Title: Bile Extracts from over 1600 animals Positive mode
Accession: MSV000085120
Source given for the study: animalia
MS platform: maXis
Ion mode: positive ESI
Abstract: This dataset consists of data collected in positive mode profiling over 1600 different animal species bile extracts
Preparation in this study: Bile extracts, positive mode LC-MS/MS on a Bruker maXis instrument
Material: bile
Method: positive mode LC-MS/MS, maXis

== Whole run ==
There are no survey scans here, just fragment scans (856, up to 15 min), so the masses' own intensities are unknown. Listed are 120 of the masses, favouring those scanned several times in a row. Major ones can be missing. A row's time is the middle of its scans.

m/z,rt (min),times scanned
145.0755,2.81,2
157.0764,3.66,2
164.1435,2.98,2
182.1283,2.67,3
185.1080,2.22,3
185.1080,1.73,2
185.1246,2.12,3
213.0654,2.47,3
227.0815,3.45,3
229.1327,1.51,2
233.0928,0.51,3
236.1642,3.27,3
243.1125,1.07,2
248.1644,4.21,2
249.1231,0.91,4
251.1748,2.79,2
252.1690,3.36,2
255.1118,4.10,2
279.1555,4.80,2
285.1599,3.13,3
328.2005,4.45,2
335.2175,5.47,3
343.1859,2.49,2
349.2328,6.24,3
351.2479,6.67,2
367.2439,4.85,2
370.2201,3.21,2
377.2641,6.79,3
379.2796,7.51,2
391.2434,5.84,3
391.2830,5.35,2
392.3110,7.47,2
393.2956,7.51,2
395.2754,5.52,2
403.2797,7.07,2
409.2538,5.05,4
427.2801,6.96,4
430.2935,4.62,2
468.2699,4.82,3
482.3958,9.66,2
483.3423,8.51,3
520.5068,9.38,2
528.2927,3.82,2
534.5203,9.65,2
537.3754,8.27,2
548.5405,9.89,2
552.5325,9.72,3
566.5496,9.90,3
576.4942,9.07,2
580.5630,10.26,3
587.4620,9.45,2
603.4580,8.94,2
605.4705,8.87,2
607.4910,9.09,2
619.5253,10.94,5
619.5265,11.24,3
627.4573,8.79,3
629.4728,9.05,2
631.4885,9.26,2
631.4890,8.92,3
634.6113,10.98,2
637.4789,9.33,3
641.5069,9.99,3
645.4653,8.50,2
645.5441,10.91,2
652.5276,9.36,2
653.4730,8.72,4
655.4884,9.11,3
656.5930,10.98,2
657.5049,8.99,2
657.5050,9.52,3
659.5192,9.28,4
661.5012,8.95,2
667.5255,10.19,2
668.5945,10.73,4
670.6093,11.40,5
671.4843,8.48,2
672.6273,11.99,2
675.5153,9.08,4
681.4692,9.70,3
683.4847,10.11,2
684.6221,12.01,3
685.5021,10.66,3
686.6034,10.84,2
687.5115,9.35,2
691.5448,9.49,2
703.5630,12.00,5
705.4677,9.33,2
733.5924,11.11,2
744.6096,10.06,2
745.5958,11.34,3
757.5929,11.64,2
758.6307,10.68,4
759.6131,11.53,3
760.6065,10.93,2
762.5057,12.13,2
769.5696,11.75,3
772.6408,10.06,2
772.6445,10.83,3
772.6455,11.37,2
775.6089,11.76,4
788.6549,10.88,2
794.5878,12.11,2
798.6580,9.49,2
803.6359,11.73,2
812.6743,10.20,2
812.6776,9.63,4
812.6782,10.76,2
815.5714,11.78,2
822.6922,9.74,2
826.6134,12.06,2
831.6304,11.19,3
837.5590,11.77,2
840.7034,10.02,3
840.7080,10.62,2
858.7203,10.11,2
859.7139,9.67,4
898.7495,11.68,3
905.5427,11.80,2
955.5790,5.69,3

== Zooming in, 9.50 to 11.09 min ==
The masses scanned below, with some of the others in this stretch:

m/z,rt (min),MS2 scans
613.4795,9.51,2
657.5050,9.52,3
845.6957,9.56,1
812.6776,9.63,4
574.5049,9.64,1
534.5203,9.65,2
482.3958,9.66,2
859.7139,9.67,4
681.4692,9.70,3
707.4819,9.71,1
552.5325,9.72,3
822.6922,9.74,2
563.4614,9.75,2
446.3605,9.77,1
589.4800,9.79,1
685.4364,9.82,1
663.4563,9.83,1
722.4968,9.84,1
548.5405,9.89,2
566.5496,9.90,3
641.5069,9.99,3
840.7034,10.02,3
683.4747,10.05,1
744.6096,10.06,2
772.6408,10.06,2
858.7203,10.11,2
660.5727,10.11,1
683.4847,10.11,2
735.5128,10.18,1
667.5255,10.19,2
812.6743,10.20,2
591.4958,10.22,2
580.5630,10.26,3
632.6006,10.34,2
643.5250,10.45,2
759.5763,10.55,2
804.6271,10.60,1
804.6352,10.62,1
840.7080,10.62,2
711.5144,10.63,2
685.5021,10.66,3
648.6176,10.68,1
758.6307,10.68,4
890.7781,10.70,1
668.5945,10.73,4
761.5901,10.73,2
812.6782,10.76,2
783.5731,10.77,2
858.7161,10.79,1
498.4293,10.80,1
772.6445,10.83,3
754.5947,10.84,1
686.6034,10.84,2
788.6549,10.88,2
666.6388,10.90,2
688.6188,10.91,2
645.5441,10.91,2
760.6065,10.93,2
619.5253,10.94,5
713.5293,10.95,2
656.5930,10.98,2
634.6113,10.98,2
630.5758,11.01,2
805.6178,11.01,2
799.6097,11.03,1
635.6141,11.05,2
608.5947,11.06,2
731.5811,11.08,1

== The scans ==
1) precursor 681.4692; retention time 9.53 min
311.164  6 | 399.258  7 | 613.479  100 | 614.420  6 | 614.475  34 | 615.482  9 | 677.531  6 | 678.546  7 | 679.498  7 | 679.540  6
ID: Candidate ion formulas, none certain: C35H70O10P+ 0.09. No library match.

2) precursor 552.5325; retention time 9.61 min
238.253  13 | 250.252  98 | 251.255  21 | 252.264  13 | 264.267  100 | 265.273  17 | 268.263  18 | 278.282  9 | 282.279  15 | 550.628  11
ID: [M+H]+ of Cer 35:1;O2, C35H69NO3 (rule-based lipid annotation). Sum composition; the individual chains are not resolved.
Annotated peaks:
  238.253 = C16H32N+
  250.252 = C17H32N+
  264.267 = C18H34N+
  268.263 = C17H34NO+
  278.282 = C19H36N+
  282.279 = C18H36NO+

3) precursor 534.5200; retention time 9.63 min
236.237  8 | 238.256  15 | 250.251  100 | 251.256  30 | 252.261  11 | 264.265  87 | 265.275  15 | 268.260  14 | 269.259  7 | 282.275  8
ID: Elutes with scan 2, and together they fit one molecule, C35H69NO3, as [M+H]+ there and [M+H-H2O]+ here. So this ion is probably C35H68NO2+.
Annotated peaks:
  236.237 = C16H30N+
  250.251 = C17H32N+
  264.265 = C18H34N+
  268.260 = C17H34NO+
  282.275 = C18H36NO+

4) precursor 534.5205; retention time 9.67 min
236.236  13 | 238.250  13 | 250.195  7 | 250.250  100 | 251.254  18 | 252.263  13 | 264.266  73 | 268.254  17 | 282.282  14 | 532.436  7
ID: Appears at about the same time as scan 2, and the two masses fit one molecule, C35H69NO3, as [M+H]+ there and [M+H-H2O]+ here. The ion is then C35H68NO2+.
Annotated peaks:
  236.236 = C16H30N+
  238.250 = C16H32N+
  250.250 = C17H32N+
  264.266 = C18H34N+

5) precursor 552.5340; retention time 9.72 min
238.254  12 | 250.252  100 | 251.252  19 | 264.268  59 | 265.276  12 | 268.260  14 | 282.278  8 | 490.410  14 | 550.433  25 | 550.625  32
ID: Lipid: Cer 35:1;O2 (C35H69NO3, [M+H]+).
Annotated peaks:
  238.254 = C16H32N+
  250.252 = C17H32N+
  264.268 = C18H34N+
  268.260 = C17H34NO+
  282.278 = C18H36NO+

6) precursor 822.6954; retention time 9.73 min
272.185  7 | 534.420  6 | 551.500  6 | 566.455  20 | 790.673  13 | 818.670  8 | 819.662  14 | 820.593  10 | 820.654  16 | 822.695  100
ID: Losses from the precursor: CH4O to 790.673. No confident formula. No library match.

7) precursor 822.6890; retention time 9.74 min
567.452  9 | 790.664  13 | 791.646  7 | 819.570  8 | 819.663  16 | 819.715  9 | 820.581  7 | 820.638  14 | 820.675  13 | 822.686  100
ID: Losses from the precursor: CH5N to 791.646, CH4O to 790.664. No confident formula. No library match.

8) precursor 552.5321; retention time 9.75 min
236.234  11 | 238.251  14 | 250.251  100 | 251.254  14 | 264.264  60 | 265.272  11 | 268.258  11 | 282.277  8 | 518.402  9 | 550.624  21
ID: Level 3: Cer 35:1;O2 | C35H69NO3 | [M+H]+.
Annotated peaks:
  236.234 = C16H30N+
  238.251 = C16H32N+
  250.251 = C17H32N+
  282.277 = C18H36NO+

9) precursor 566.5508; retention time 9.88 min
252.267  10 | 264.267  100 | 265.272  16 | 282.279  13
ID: Lipid: Cer 18:1;O2/18:0 (C36H71NO3, [M+H]+). Double-bond positions are not determined.
Annotated peaks:
  252.267 = C17H34N+
  264.267 = C18H34N+
  282.279 = C18H36NO+

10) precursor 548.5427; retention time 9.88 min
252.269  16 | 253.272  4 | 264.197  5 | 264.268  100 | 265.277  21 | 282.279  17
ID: Comes out with scan 9, and the two masses fit one molecule, C36H71NO3, as [M+H]+ there and [M+H-H2O]+ here. [M+H-H2O]+ of Cer 18:1;O2/18:0, C36H71NO3 (rule-based lipid annotation).
Annotated peaks:
  252.269 = C17H34N+
  264.268 = C18H34N+
  282.279 = C18H36NO+

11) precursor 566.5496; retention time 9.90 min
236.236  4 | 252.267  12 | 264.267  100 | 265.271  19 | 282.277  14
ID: Fragments are those of a ceramide. Mass fits Cer 18:1;O2/18:0, C36H71NO3, as [M+H]+. Double-bond positions are not determined.
Annotated peaks:
  252.267 = C17H34N+
  264.267 = C18H34N+
  282.277 = C18H36NO+

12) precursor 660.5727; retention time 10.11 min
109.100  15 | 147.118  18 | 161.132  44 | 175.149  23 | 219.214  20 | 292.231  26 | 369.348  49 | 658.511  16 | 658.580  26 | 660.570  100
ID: Level 4: C45H74NO2+.
Annotated peaks:
  109.100 = C8H13+
  147.118 = C11H15+
  161.132 = C12H17+
  175.149 = C13H19+
  369.348 = C27H45+
  660.570 = C45H74NO2+ precursor

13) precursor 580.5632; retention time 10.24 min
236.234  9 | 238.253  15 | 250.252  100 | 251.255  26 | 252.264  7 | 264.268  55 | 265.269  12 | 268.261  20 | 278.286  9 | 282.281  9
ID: Lipid: Cer 37:1;O2 (C37H73NO3, [M+H]+).
Annotated peaks:
  238.253 = C16H32N+
  250.252 = C17H32N+
  264.268 = C18H34N+
  268.261 = C17H34NO+
  278.286 = C19H36N+
  282.281 = C18H36NO+

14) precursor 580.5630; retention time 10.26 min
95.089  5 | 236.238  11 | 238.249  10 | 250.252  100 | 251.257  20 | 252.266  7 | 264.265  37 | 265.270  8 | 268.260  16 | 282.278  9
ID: [M+H]+ of Cer 37:1;O2, C37H73NO3 (rule-based lipid annotation). Sum composition; the individual chains are not resolved.
Annotated peaks:
  236.238 = C16H30N+
  250.252 = C17H32N+
  252.266 = C17H34N+
  264.265 = C18H34N+
  268.260 = C17H34NO+
  282.278 = C18H36NO+

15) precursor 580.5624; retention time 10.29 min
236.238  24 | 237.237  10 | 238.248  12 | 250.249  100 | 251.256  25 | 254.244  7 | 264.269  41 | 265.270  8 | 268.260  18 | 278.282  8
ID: Likely formula C37H73NO3 ([M+H]+, ion C37H74NO3+). (p = 0.89). Likely class: Sphingolipids.
Annotated peaks:
  236.238 = C16H30N+
  250.249 = C17H32N+
  254.244 = C16H32NO+
  264.269 = C18H34N+
  268.260 = C17H34NO+
  278.282 = C19H36N+

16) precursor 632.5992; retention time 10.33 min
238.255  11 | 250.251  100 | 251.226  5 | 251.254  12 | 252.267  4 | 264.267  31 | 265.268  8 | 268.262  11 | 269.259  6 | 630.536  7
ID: [M+H]+ of Cer 41:3;O2, C41H77NO3 (rule-based lipid annotation). Only the total of carbons and double bonds is known.
Annotated peaks:
  238.255 = C16H32N+
  250.251 = C17H32N+
  252.267 = C17H34N+
  264.267 = C18H34N+
  268.262 = C17H34NO+

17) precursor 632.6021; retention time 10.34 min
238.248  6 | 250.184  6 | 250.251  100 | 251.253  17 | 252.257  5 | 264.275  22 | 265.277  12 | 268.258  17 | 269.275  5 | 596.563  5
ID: A weak lead: Cer 41:3;O2, C41H77NO3, [M+H]+. A better scan would help confirm this. (p = 0.66).
Annotated peaks:
  250.251 = C17H32N+

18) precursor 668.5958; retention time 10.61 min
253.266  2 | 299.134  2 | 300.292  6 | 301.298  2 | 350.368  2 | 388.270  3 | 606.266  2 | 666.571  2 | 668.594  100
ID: Ion formula C42H79NNaO3+; adduct and structure open. This ion alone may not settle the call.

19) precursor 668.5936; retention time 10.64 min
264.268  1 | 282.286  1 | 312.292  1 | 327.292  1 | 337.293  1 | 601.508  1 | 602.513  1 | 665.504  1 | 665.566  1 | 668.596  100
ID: Ion formula C42H79NNaO3+; adduct and structure open. This ion alone may not settle the call.

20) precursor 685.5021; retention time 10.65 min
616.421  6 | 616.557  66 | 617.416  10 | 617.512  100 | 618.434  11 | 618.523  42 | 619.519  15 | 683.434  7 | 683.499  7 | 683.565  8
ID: Likely siloxane background ion. A better scan would help confirm this. (p = 0.85)

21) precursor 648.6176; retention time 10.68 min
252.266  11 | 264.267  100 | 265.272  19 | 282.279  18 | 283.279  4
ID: Probably Cer 42:3;O2, C42H79NO3, as [M+H]+. The selected precursor is its M+2 isotope peak. (p = 0.82)

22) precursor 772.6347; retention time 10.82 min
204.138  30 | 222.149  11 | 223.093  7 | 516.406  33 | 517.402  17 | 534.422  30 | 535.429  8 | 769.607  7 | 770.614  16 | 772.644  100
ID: No confident formula. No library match.

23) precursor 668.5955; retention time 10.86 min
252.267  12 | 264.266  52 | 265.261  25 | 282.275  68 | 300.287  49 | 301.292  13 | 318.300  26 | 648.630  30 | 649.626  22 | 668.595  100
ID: A weak lead: Cer 42:3;O2, C42H79NO3, [M+Na]+. This ion alone may not settle the call. (p = 0.66).
Annotated peaks:
  252.267 = C17H34N+
  282.275 = C18H36NO+
  300.287 = C18H38NO2+
  318.300 = C18H40NO3+
  668.595 = C42H79NNaO3+ precursor

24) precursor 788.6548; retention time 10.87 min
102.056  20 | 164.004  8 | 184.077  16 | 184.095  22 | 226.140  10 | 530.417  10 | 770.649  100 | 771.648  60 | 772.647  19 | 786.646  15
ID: Losses from the precursor: H2O to 770.649. Small ions: 102.056 C4H8NO2+. No confident formula. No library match.

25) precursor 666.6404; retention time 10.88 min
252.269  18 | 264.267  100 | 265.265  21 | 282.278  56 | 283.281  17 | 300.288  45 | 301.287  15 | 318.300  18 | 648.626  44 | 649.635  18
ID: Likely formula C42H83NO4 ([M+H]+, ion C42H84NO4+). (p = 0.98). Likely class: Sphingolipids.
Annotated peaks:
  252.269 = C17H34N+
  264.267 = C18H34N+
  282.278 = C18H36NO+
  300.288 = C18H38NO2+
  301.287 = C22H37+
  318.300 = C18H40NO3+
  648.626 = C42H82NO3+ (H2O lost)

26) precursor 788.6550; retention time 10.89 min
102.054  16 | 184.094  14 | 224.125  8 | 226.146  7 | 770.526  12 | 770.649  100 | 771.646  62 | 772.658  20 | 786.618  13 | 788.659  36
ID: Losses from the precursor: H2O to 770.649. Small ions: 102.054 C4H8NO2+. No confident formula. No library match.

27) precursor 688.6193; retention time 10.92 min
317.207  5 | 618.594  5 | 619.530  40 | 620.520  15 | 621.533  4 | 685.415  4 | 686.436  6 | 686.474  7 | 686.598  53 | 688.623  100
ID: Comes out with scan 25, and the two masses fit one molecule, C42H83NO4, as [M+H]+ there and [M+Na]+ here. The ion is then C42H83NNaO4+.

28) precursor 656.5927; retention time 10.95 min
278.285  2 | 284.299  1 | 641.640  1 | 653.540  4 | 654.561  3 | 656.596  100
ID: Ion formula C41H79NNaO3+; adduct and structure open. This ion alone may not settle the call.

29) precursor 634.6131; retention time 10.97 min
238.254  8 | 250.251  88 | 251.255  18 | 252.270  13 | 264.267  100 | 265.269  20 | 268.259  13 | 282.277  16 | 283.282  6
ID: [M+H]+ of Cer 41:2;O2, C41H79NO3 (rule-based lipid annotation). Only the total of carbons and double bonds is known.
Annotated peaks:
  238.254 = C16H32N+
  250.251 = C17H32N+
  252.270 = C17H34N+
  264.267 = C18H34N+
  282.277 = C18H36NO+

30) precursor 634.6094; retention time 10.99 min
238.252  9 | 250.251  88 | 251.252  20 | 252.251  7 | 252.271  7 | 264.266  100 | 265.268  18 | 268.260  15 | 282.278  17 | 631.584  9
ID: Likely formula C41H79NO3 ([M+H]+, ion C41H80NO3+). (p = 0.94). Likely class: Sphingolipids.
Annotated peaks:
  238.252 = C16H32N+
  250.251 = C17H32N+
  252.271 = C17H34N+
  264.266 = C18H34N+
  282.278 = C18H36NO+

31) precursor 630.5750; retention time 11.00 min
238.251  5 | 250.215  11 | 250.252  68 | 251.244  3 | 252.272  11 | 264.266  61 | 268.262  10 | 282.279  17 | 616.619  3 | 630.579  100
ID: A weak lead: Cer 41:4;O2, C41H75NO3, [M+H]+. A better scan would help confirm this. (p = 0.52).
Annotated peaks:
  238.251 = C16H32N+
  250.215 = C16H28NO+
  250.252 = C17H32N+
  264.266 = C18H34N+
  268.262 = C17H34NO+
  282.279 = C18H36NO+
  630.579 = C41H76NO3+ precursor

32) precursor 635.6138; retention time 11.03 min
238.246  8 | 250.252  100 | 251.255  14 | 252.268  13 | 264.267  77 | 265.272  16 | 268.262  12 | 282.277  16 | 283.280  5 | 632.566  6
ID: Probably Cer 41:2;O2, C41H79NO3, as [M+H]+. The selected precursor is its M+1 isotope peak. (p = 0.82)

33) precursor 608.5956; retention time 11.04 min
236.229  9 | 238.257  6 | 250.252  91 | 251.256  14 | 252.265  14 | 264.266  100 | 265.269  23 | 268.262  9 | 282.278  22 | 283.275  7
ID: [M+H]+ of Cer 39:1;O2, C39H77NO3 (rule-based lipid annotation).
Annotated peaks:
  250.252 = C17H32N+
  264.266 = C18H34N+
  268.262 = C17H34NO+
  282.278 = C18H36NO+

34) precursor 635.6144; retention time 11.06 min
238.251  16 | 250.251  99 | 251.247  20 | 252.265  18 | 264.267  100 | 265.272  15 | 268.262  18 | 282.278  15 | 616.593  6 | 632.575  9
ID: Probably Cer 41:2;O2, C41H79NO3, as [M+H]+. The selected precursor is its M+1 isotope peak. (p = 0.87)

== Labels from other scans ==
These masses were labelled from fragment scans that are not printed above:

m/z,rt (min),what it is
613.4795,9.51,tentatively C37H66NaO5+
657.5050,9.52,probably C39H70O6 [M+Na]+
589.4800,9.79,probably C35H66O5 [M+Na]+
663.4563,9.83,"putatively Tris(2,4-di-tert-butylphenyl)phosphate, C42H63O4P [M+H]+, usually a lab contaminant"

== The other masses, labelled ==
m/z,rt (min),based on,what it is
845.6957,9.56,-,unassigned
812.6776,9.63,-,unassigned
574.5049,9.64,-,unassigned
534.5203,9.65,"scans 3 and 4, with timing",probably [M+H-H2O]+ of the molecule that gives 552.5325 (Cer 35:1;O2)
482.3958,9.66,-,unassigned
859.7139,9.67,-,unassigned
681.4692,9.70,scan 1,unassigned
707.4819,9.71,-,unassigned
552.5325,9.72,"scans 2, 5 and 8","Cer 35:1;O2, C35H69NO3 [M+H]+"
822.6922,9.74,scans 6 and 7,unassigned
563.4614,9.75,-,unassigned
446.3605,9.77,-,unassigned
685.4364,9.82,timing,"probably [M+Na]+ of the molecule that gives 663.4563 (putatively Tris(2,4-di-tert-butylphenyl)phosphate), usually a lab contaminant"
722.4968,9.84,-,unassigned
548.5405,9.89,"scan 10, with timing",probably [M+H-H2O]+ of the molecule that gives 566.5496 (Cer 18:1;O2/18:0)
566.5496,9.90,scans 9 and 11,"Cer 18:1;O2/18:0, C36H71NO3 [M+H]+"
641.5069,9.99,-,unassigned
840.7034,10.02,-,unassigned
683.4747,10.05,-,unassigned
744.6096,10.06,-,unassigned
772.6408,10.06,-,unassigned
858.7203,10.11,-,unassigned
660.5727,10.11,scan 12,C45H74NO2+
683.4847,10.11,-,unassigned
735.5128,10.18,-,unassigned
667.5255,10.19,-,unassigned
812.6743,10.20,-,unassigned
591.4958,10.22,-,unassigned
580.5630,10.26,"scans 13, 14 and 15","Cer 37:1;O2, C37H73NO3 [M+H]+"
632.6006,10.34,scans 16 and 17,"Cer 41:3;O2, C41H77NO3 [M+H]+"
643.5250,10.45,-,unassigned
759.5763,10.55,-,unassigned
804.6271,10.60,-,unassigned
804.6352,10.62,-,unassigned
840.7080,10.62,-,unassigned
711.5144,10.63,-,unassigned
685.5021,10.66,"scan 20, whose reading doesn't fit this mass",unassigned
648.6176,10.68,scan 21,perhaps an isotope peak of C42H80NO3+
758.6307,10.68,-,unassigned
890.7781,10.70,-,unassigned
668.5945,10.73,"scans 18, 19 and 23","tentatively Cer 42:3;O2, C42H79NO3 [M+Na]+"
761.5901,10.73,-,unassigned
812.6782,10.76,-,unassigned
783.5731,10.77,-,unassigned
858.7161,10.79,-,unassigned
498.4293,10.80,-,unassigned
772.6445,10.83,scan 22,unassigned
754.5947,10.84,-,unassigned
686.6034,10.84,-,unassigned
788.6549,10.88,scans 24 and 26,unassigned
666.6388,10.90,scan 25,probably C42H83NO4 [M+H]+
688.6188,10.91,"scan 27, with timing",probably [M+Na]+ of the molecule that gives 666.6388 (C42H83NO4)
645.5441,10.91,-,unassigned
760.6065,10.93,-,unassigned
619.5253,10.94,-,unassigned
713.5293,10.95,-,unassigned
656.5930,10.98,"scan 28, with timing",probably [M+Na]+ of the molecule that gives 634.6113 (Cer 41:2;O2)
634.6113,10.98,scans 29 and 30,"Cer 41:2;O2, C41H79NO3 [M+H]+"
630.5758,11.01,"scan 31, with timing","tentatively Cer 41:4;O2, C41H75NO3 [M+H]+, though it may just be [M+Na]+ of the molecule that gives 608.5947 (Cer 39:1;O2)"
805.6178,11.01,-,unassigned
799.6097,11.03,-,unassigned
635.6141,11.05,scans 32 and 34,perhaps an isotope peak of C41H80NO3+
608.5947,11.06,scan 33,"Cer 39:1;O2, C39H77NO3 [M+H]+"
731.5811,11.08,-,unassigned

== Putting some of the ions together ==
- At 9.72 min, 2 masses probably come from one molecule, Cer 35:1;O2 (C35H69NO3): 552.5325 [M+H]+ and 534.5203 [M+H-H2O]+.
- At 9.83 min, 2 masses probably come from one molecule, putatively Tris(2,4-di-tert-butylphenyl)phosphate (C42H63O4P), usually a lab contaminant: 663.4563 [M+H]+ and 685.4364 [M+Na]+.
- At 9.90 min, 2 masses probably come from one molecule, Cer 18:1;O2/18:0 (C36H71NO3): 566.5496 [M+H]+ and 548.5405 [M+H-H2O]+.
- At 10.90 min, 2 masses probably come from one molecule, C42H83NO4: 666.6388 [M+H]+ and 688.6188 [M+Na]+.
- At 10.98 min, 2 masses probably come from one molecule, Cer 41:2;O2 (C41H79NO3): 634.6113 [M+H]+ and 656.5930 [M+Na]+.